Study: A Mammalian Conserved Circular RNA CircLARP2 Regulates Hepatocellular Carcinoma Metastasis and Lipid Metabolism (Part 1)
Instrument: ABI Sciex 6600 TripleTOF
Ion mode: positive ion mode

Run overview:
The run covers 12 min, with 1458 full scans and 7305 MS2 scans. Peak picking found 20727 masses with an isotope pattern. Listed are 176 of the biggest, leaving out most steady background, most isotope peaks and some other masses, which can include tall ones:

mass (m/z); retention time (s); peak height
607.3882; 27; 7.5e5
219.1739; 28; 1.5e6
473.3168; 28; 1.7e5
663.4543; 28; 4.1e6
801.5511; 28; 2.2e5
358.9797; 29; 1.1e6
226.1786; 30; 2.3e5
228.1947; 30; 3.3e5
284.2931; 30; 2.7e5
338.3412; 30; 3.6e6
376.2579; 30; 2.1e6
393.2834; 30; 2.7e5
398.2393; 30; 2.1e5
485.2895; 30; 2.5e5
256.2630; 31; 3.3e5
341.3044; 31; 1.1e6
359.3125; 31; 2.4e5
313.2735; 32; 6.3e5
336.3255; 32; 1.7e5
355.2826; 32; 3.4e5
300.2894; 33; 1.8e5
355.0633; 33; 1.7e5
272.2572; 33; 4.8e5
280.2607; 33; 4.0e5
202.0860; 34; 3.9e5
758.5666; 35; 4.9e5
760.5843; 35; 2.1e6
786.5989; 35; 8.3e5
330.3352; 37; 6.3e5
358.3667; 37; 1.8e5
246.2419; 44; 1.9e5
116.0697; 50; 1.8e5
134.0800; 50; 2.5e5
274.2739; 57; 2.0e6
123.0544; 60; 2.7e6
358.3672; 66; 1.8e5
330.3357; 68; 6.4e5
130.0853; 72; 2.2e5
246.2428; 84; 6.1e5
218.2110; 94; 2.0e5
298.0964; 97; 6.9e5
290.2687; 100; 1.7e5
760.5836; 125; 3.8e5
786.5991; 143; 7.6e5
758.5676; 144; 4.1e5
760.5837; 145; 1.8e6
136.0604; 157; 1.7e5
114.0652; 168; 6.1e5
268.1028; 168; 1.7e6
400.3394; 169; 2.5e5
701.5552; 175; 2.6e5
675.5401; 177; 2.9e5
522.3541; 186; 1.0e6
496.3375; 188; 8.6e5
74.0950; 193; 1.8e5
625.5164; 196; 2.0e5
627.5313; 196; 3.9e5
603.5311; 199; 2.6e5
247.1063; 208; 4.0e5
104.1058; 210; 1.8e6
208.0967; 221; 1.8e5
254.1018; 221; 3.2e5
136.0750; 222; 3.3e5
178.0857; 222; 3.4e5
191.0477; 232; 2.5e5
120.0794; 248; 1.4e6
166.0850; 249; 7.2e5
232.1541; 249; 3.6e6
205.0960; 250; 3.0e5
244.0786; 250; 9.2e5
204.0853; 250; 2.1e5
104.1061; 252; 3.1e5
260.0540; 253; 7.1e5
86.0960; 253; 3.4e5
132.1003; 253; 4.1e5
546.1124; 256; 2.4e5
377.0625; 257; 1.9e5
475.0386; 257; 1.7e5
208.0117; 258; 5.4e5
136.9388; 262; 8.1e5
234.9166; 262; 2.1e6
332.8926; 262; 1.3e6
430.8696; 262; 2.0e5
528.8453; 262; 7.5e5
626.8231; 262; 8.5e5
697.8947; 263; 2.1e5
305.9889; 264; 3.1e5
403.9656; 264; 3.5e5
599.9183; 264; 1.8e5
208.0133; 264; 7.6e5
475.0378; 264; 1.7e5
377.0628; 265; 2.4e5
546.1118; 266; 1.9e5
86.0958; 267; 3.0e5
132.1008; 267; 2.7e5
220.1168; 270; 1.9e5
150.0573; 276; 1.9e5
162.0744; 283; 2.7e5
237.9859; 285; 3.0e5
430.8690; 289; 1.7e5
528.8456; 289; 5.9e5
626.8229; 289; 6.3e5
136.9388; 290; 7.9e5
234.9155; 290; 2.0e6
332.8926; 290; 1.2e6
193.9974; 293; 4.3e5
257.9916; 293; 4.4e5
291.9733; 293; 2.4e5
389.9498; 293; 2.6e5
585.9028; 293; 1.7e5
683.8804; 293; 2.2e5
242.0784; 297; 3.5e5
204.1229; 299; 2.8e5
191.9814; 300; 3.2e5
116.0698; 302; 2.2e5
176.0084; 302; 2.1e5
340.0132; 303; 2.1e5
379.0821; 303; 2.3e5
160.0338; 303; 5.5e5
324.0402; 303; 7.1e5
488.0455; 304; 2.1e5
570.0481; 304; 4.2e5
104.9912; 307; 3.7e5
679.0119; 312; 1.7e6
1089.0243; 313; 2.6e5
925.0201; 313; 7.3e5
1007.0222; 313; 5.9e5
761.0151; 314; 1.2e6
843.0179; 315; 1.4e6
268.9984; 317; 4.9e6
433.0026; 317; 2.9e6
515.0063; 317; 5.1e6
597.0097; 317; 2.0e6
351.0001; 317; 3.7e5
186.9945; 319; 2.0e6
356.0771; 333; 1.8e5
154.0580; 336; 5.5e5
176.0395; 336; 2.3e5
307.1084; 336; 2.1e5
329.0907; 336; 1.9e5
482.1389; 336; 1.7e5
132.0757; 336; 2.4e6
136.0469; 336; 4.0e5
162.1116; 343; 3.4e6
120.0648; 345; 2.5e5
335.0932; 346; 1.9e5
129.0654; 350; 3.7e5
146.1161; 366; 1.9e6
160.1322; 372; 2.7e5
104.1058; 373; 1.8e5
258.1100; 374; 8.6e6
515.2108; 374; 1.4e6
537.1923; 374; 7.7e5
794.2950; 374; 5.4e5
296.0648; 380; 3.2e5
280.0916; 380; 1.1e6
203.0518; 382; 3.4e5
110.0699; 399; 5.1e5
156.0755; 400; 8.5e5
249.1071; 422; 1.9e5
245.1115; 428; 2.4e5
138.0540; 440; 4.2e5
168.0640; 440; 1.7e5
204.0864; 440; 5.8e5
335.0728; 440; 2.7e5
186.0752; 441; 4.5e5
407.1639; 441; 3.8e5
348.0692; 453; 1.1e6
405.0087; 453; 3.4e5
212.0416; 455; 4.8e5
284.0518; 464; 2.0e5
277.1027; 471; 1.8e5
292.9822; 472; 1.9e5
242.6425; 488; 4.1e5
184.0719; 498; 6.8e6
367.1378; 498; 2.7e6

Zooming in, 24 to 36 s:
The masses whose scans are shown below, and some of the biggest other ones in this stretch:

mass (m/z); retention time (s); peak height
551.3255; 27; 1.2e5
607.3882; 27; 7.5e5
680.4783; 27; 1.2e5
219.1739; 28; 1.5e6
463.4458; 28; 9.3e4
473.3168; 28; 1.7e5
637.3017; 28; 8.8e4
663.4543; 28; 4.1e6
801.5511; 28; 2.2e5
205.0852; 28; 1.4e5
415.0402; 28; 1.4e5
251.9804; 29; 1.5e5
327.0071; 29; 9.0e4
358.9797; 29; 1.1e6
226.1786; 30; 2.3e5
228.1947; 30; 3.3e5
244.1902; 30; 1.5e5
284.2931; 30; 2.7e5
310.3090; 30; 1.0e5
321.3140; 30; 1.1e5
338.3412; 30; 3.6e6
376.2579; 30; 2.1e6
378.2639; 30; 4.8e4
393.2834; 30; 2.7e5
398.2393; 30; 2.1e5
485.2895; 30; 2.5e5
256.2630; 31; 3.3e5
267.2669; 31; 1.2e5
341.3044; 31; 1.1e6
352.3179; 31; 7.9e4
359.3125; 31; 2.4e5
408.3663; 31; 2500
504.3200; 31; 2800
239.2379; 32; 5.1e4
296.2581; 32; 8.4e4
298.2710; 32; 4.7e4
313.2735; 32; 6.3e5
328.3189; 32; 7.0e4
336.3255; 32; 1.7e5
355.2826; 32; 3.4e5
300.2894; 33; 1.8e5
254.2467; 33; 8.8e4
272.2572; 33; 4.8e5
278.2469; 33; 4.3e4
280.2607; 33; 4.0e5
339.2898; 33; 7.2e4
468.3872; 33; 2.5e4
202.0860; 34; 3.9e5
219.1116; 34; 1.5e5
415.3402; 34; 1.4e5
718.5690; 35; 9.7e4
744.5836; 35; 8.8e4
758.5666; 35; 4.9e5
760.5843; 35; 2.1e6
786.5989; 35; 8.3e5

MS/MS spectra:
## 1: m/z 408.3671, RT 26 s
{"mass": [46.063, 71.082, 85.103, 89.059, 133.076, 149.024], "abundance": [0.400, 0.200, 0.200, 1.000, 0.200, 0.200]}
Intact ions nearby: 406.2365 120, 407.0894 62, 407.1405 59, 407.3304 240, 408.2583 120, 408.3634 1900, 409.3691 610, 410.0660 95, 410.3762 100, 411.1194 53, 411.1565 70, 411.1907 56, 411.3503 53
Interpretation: Ion formula probably C22H50NO5+. Another ion of the same compound would help confirm this.

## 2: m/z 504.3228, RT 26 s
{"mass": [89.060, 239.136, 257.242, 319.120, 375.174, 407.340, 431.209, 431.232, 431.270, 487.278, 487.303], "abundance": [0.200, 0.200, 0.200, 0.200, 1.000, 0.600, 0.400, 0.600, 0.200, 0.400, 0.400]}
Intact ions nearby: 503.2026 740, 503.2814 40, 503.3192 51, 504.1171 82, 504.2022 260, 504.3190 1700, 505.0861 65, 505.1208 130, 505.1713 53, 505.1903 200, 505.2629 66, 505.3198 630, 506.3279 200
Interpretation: [M+NH4]+ of C29H43O4P; best candidate, uncertain: CC(C)(C)c1cc2c(c(C(C)(C)C)c1)OP(=O)(O)Oc1c(cc(C(C)(C)C)cc1C(C)(C)C)C2.

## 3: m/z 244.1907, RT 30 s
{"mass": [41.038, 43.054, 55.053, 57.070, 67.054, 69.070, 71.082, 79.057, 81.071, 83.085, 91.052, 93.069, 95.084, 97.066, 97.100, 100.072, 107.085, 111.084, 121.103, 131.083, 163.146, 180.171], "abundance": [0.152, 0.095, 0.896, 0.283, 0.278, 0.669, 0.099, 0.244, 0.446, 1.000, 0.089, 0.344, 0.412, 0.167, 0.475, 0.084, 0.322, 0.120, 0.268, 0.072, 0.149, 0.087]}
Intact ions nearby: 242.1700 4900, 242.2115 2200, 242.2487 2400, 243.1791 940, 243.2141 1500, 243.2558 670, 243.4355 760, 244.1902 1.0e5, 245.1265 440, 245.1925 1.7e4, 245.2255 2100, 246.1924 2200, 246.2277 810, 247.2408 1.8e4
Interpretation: The ion is C13H26NO3+.
Annotated peaks:
41.038 C3H5+
43.054 C3H7+
55.053 C4H7+
57.070 C4H9+
67.054 C5H7+
69.070 C5H9+
81.071 C6H9+
83.085 C6H11+
93.069 C7H9+
97.066 C6H9O+
97.100 C7H13+
107.085 C8H11+
163.146 C12H19+

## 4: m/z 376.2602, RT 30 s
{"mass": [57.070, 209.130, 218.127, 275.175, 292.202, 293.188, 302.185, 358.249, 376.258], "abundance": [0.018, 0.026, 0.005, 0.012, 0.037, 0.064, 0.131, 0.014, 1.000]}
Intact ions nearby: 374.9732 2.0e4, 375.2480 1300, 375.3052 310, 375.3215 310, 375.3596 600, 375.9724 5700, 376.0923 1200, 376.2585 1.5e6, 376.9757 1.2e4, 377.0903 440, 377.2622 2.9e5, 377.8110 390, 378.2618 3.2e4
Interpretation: [M+H]+ of C21H33N3O3, probably CC(C)(C)C(=O)Nc1cc(NC(=O)C(C)(C)C)cc(NC(=O)C(C)(C)C)c1.
Possible structures for C21H33N3O3 [M+H]+ (probability):
CC(C)(C)C(=O)Nc1cc(NC(=O)C(C)(C)C)cc(NC(=O)C(C)(C)C)c1, p=0.76
none of these, p=0.24
Annotated peaks:
57.070 C4H9+ (piece *C(C)(C)C)
209.130 C11H17N2O2+
275.175 C16H23N2O2+ (piece *c1cc(NC(=O)C(C)(C)C)cc(NC(=O)C(C)(C)C)c1)
292.202 C16H26N3O2+ (piece *Nc1cc(NC(=O)C(C)(C)C)cc(NC(=O)C(C)(C)C)c1)
302.185 C17H24N3O2+
358.249 C21H32N3O2+
376.258 C21H34N3O3+ precursor

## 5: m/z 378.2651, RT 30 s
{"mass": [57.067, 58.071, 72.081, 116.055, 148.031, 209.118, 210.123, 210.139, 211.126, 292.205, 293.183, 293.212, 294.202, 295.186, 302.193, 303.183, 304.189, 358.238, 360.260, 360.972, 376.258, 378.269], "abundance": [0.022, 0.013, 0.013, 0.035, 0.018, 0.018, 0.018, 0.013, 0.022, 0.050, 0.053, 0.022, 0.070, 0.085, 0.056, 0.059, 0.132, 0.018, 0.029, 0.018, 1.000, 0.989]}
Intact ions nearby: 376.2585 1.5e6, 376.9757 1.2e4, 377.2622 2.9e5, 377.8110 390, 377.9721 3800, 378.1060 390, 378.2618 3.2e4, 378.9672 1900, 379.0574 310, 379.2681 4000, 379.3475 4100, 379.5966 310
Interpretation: [M+H]+ of C21H33N3O3; best candidate, uncertain: CC(C)(C)C(=O)Nc1cc(NC(=O)C(C)(C)C)cc(NC(=O)C(C)(C)C)c1. What was isolated is the M+2 isotope of that ion.

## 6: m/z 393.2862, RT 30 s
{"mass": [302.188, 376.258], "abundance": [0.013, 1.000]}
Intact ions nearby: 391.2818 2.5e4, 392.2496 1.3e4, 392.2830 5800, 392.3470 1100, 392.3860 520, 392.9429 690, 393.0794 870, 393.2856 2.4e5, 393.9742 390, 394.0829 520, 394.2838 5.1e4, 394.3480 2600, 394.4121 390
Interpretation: Appears at about the same time as scan 4, and the two masses fit one molecule, C21H33N3O3, as [M+H]+ there and [M+NH4]+ here. [M+NH4]+ of C21H33N3O3; best candidate, uncertain: CC(C)(C)C(=O)Nc1cc(NC(=O)C(C)(C)C)cc(NC(=O)C(C)(C)C)c1.
Possible structures for C21H33N3O3 [M+NH4]+ (probability):
CC(C)(C)C(=O)Nc1cc(NC(=O)C(C)(C)C)cc(NC(=O)C(C)(C)C)c1, p=0.60
none of these, p=0.40
Annotated peaks:
376.258 C21H34N3O3+

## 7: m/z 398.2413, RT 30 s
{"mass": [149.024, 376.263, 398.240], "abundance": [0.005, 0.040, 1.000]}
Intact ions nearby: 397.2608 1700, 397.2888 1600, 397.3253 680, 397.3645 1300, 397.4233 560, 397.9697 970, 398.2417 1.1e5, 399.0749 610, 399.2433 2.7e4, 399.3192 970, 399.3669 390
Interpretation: Comes out with scan 4, and the two masses fit one molecule, C21H33N3O3, as [M+H]+ there and [M+Na]+ here. So this ion is probably C21H33N3NaO3+.

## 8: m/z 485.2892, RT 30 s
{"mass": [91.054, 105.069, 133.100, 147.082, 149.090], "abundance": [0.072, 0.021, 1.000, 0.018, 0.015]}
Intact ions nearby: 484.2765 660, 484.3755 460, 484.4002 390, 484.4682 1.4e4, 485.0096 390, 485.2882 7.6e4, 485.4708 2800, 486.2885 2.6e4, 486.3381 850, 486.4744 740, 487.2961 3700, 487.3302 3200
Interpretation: [M+H]+ of C29H40O6, probably CCCc1ccc(C2OC(C(O)CO)C3OC(c4ccc(CCC)cc4)OC(CCC)C3O2)cc1.
Possible structures for C29H40O6 [M+H]+ (probability):
CCCc1ccc(C2OC(C(O)CO)C3OC(c4ccc(CCC)cc4)OC(CCC)C3O2)cc1, p=0.86
none of these, p=0.14
Annotated peaks:
91.054 C7H7+ benzyl/tropylium
133.100 C10H13+

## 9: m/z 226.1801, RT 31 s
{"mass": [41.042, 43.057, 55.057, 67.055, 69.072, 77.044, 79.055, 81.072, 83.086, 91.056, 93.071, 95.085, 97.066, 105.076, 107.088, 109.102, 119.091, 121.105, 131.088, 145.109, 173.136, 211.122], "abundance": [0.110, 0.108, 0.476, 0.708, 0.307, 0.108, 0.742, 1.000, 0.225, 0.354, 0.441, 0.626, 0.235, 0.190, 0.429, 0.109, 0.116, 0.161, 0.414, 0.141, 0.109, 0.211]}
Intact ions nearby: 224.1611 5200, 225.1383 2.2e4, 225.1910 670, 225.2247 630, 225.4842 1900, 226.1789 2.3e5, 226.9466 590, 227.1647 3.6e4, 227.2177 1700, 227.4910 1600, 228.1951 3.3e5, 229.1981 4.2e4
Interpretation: The ion is C13H24NO2+. Another ion of the same compound would help confirm this. Much of the strong signal is not assigned to this ion.

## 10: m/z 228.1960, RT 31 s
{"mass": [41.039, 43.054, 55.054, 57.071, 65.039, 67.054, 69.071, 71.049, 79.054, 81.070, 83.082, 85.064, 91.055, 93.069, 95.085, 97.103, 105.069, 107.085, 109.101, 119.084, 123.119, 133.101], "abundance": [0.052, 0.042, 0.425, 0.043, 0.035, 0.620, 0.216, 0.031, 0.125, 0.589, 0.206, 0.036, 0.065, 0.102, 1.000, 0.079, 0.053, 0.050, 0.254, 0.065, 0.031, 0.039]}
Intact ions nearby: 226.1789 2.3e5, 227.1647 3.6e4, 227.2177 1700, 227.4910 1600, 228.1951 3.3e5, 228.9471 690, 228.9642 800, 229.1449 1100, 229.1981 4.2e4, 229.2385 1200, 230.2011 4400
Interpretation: The ion is C13H26NO2+.
Annotated peaks:
41.039 C3H5+
43.054 C3H7+
55.054 C4H7+
57.071 C4H9+
67.054 C5H7+
69.071 C5H9+
79.054 C6H7+
81.070 C6H9+
91.055 C7H7+
93.069 C7H9+
95.085 C7H11+
105.069 C8H9+
107.085 C8H11+
109.101 C8H13+
119.084 C9H11+

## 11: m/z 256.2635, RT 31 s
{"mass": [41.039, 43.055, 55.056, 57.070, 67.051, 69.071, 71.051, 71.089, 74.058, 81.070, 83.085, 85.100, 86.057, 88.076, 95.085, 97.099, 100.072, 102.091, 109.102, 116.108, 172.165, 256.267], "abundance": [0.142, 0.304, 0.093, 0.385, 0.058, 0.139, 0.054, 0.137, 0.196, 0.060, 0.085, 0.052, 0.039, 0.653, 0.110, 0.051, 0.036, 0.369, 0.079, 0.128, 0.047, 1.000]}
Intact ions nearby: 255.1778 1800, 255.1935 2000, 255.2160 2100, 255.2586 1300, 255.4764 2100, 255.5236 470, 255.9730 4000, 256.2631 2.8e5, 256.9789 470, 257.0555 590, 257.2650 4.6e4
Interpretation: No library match. Tentative formulas, best first: C16H34NO+, score 0.65. If right, neutral C16H33NO, [M+H]+. Assuming C16H34NO+: assigned ions: 109.102 C8H13+, 102.091 C5H12NO+, 95.085 C7H11+, 88.076 C4H10NO+, 85.100 C6H13+, 83.085 C6H11+, 81.070 C6H9+, 69.071 C5H9+, 57.070 C4H9+, 43.055 C3H7+, 41.039 C3H5+.

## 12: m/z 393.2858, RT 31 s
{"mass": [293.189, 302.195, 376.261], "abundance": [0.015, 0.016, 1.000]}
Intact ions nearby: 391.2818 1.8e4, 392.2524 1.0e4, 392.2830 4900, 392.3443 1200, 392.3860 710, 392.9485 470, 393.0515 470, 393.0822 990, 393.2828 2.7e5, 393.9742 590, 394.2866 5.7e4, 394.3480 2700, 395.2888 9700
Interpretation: Comes out with scan 4, and the two masses fit one molecule, C21H33N3O3, as [M+H]+ there and [M+NH4]+ here. [M+NH4]+ of C21H33N3O3; best candidate, uncertain: CC(C)(C)C(=O)Nc1cc(NC(=O)C(C)(C)C)cc(NC(=O)C(C)(C)C)c1. Class: Benzene and substituted derivatives. A better scan would help confirm this.
Possible structures for C21H33N3O3 [M+NH4]+ (probability):
CC(C)(C)C(=O)Nc1cc(NC(=O)C(C)(C)C)cc(NC(=O)C(C)(C)C)c1, p=0.55
none of these, p=0.45
Annotated peaks:
376.261 C21H34N3O3+

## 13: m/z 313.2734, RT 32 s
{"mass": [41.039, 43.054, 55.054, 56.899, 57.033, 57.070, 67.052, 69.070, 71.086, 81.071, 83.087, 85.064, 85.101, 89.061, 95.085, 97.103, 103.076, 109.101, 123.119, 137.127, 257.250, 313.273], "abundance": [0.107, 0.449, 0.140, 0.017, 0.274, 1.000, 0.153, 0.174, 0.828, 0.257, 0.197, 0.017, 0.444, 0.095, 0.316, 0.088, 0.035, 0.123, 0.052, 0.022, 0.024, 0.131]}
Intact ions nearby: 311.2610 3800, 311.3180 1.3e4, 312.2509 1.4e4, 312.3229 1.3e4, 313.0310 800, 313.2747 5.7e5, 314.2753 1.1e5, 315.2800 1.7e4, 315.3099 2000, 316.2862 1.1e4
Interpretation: The ion is C19H37O3+.
Annotated peaks:
41.039 C3H5+
43.054 C3H7+
55.054 C4H7+
57.033 C3H5O+
57.070 C4H9+
69.070 C5H9+
71.086 C5H11+
81.071 C6H9+
85.101 C6H13+
95.085 C7H11+
109.101 C8H13+
313.273 C19H37O3+ precursor

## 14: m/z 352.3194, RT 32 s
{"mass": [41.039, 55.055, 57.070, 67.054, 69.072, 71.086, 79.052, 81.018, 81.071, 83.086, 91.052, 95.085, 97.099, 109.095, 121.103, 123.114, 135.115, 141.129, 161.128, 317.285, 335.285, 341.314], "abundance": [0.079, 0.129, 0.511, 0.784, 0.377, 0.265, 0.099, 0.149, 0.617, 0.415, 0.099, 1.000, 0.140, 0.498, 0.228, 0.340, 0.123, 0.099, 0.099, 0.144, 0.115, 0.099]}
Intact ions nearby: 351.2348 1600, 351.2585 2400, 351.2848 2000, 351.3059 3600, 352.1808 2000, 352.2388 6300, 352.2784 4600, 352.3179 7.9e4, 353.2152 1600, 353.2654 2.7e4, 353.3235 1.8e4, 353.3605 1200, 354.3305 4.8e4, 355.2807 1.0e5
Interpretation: The ion is C22H42NO2+.
Annotated peaks:
41.039 C3H5+
55.055 C4H7+
57.070 C4H9+
67.054 C5H7+
71.086 C5H11+
81.071 C6H9+
83.086 C6H11+
95.085 C7H11+
317.285 C22H37O+

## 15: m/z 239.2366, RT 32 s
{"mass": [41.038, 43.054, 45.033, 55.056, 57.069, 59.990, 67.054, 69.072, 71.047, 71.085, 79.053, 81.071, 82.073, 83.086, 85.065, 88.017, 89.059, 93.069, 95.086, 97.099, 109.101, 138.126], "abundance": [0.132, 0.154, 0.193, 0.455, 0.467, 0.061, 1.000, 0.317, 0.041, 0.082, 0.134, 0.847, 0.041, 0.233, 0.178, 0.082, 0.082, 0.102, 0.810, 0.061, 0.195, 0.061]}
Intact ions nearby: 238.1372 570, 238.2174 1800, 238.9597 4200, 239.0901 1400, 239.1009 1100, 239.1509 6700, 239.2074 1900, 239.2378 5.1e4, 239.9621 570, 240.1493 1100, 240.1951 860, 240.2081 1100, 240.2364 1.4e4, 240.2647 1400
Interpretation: The ion is C16H31O+.
Annotated peaks:
41.038 C3H5+
43.054 C3H7+
45.033 C2H5O+
57.069 C4H9+
67.054 C5H7+
71.085 C5H11+
79.053 C6H7+
81.071 C6H9+
83.086 C6H11+
85.065 C5H9O+
93.069 C7H9+
95.086 C7H11+
109.101 C8H13+

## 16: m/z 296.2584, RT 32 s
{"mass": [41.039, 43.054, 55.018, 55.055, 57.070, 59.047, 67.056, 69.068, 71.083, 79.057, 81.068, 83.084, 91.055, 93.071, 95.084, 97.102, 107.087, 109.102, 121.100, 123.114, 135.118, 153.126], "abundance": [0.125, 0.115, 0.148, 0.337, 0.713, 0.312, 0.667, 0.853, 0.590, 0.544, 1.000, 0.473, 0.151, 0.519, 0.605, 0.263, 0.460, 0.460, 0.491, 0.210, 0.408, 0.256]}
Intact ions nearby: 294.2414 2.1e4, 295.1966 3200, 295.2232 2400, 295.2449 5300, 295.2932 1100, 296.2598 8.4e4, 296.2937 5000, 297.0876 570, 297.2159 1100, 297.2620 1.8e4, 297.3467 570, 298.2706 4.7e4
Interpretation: The ion is C18H34NO2+.
Annotated peaks:
41.039 C3H5+
43.054 C3H7+
55.018 C3H3O+
55.055 C4H7+
57.070 C4H9+
69.068 C5H9+
81.068 C6H9+
91.055 C7H7+
93.071 C7H9+
97.102 C7H13+
109.102 C8H13+
121.100 C9H13+
153.126 C10H17O+

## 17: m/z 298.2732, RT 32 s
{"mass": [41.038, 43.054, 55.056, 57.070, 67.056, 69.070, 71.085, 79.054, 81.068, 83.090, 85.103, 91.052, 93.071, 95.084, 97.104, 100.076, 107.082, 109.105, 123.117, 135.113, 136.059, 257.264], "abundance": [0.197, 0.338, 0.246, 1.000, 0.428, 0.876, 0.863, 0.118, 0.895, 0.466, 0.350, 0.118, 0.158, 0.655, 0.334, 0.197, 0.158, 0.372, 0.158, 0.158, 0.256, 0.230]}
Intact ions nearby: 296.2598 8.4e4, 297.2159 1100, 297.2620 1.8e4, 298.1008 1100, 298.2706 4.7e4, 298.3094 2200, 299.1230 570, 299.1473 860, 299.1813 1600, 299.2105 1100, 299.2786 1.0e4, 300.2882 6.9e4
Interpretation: The ion is C18H36NO2+. Another ion of the same compound would help confirm this.
Annotated peaks:
41.038 C3H5+
43.054 C3H7+
57.070 C4H9+
69.070 C5H9+
71.085 C5H11+
79.054 C6H7+
81.068 C6H9+
93.071 C7H9+
100.076 C5H10NO+
123.117 C9H15+

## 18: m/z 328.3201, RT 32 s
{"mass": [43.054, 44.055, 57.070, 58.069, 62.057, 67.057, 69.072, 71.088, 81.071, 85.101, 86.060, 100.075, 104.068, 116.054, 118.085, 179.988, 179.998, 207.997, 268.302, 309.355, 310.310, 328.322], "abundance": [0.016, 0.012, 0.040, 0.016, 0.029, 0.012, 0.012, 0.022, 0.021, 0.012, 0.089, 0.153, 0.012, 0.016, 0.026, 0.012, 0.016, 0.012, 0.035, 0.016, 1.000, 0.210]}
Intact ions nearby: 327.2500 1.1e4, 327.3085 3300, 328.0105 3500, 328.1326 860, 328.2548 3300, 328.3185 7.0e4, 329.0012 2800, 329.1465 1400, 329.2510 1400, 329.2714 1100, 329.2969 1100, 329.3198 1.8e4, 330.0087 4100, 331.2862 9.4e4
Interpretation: Likely formula C20H41NO2 ([M+H]+, ion C20H42NO2+).
Annotated peaks:
57.070 C4H9+
86.060 C4H8NO+
100.075 C5H10NO+
310.310 C20H40NO+
328.322 C20H42NO2+ precursor

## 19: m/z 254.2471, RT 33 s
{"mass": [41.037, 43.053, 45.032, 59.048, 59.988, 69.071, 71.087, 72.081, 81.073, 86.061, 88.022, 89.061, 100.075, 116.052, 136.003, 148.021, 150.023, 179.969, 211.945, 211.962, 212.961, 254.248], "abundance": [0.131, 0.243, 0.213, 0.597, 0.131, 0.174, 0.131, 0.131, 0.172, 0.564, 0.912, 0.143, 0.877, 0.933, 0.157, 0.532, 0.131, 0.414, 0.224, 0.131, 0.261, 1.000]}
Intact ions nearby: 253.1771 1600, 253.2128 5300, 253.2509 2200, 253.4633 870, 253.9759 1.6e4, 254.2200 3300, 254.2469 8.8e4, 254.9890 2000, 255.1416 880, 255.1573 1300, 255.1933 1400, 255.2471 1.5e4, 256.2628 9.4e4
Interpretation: Ion formula probably C16H32NO+.

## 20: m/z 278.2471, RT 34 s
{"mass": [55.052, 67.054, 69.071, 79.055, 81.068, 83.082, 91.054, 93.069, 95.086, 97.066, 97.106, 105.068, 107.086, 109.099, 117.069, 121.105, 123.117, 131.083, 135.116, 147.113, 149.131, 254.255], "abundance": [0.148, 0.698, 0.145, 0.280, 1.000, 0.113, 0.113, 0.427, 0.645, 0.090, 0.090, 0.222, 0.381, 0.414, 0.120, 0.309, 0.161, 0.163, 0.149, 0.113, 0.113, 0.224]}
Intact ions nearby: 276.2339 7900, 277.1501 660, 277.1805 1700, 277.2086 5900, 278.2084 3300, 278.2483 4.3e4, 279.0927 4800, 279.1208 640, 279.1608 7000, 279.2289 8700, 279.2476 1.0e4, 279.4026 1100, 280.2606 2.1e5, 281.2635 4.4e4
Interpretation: The ion is C18H32NO+.
Annotated peaks:
67.054 C5H7+
69.071 C5H9+
79.055 C6H7+
91.054 C7H7+
93.069 C7H9+
95.086 C7H11+
97.066 C6H9O+
105.068 C8H9+
107.086 C8H11+
117.069 C9H9+
123.117 C9H15+
135.116 C10H15+

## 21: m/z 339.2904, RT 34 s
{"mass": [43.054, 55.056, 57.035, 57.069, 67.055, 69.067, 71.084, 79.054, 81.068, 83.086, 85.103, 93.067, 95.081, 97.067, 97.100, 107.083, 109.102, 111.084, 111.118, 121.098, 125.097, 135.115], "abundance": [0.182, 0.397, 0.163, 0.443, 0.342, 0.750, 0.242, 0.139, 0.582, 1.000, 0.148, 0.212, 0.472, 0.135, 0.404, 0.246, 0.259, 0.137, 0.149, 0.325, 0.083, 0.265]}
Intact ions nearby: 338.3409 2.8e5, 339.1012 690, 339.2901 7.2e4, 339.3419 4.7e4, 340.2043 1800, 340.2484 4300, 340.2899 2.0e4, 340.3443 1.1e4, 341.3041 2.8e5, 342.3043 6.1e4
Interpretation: The ion is C21H39O3+. A better scan would help confirm this.

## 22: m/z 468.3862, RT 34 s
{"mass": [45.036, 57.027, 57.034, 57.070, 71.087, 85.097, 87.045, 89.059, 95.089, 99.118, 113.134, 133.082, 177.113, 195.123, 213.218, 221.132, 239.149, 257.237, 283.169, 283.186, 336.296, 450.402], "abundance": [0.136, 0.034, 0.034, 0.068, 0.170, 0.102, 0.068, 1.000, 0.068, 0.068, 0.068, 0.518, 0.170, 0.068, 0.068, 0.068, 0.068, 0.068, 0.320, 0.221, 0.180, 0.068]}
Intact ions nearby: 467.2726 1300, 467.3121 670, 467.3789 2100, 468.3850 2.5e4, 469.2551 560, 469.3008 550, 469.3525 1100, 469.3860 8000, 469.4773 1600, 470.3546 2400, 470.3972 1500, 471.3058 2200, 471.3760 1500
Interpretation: Ion formula probably C24H54NO7+. The call may need more than this one scan.

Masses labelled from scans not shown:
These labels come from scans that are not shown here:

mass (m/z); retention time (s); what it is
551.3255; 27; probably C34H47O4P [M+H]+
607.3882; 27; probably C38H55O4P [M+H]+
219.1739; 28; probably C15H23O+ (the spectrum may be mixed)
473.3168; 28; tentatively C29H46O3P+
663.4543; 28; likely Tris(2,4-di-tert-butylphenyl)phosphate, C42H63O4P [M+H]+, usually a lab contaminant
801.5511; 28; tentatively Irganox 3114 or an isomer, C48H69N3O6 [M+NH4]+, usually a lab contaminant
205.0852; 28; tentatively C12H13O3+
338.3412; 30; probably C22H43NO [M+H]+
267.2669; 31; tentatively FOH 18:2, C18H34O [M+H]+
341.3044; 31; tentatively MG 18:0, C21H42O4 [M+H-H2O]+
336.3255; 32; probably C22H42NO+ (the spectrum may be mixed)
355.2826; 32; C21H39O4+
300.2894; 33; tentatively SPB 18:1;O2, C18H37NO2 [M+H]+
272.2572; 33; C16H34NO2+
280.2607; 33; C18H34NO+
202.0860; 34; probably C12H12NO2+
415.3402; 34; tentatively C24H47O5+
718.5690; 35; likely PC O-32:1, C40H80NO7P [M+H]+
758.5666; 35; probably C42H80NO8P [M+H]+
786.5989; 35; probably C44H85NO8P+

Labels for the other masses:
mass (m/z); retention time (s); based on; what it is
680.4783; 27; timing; probably [M+NH4]+ of the molecule that gives 663.4543 (likely Tris(2,4-di-tert-butylphenyl)phosphate), usually a lab contaminant
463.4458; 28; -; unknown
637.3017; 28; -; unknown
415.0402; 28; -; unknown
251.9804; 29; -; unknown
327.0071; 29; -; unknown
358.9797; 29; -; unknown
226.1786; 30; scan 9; probably C13H24NO2+ (the spectrum may be mixed)
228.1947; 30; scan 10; C13H26NO2+
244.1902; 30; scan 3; C13H26NO3+
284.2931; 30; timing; probably [M+NH4]+ of the molecule that gives 267.2669 (tentatively FOH 18:2)
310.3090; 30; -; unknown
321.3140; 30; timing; probably [M+H-NH3]+ of the molecule that gives 338.3412 (C22H43NO)
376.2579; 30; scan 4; likely CC(C)(C)C(=O)Nc1cc(NC(=O)C(C)(C)C)cc(NC(=O)C(C)(C)C)c1, C21H33N3O3 [M+H]+, usually a lab contaminant
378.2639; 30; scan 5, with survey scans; probably an isotope peak of 376.2579
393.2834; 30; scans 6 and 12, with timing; probably [M+NH4]+ of the molecule that gives 376.2579 (C21H33N3O3), usually a lab contaminant
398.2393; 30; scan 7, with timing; probably [M+Na]+ of the molecule that gives 376.2579 (C21H33N3O3), usually a lab contaminant
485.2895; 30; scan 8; likely CCCc1ccc(C2OC(C(O)CO)C3OC(c4ccc(CCC)cc4)OC(CCC)C3O2)cc1, C29H40O6 [M+H]+
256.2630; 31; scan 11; unknown
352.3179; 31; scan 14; C22H42NO2+
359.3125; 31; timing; probably [M+H]+ of the molecule that gives 341.3044 (tentatively MG 18:0)
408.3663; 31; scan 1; tentatively C22H50NO5+
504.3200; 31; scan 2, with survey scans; probably an isotope peak of 502.3109, and not the ion that its scan alone suggests
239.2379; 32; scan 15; C16H31O+
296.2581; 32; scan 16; C18H34NO2+
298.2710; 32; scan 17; probably C18H36NO2+
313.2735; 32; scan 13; C19H37O3+
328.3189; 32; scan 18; probably C20H41NO2 [M+H]+
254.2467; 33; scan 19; tentatively C16H32NO+
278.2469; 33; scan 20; C18H32NO+
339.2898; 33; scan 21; probably C21H39O3+
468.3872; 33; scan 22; tentatively C24H54NO7+, in a PEG-type series, so probably a contaminant
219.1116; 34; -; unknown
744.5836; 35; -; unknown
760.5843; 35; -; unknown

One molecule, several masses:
- At 28 s, 2 masses probably come from one molecule, likely Tris(2,4-di-tert-butylphenyl)phosphate (C42H63O4P), usually a lab contaminant: 663.4543 [M+H]+ and 680.4783 [M+NH4]+.
- At 30 s, 3 masses probably come from one molecule, likely CC(C)(C)C(=O)Nc1cc(NC(=O)C(C)(C)C)cc(NC(=O)C(C)(C)C)c1 (C21H33N3O3), usually a lab contaminant: 376.2579 [M+H]+, 398.2393 [M+Na]+ and 393.2834 [M+NH4]+.
- At 30 s, 2 masses probably come from one molecule, C22H43NO: 338.3412 [M+H]+ and 321.3140 [M+H-NH3]+.
- At 31 s, 2 masses probably come from one molecule, tentatively FOH 18:2 (C18H34O): 267.2669 [M+H]+ and 284.2931 [M+NH4]+.
- At 31 s, 2 masses probably come from one molecule, tentatively MG 18:0 (C21H42O4): 341.3044 [M+H-H2O]+ and 359.3125 [M+H]+.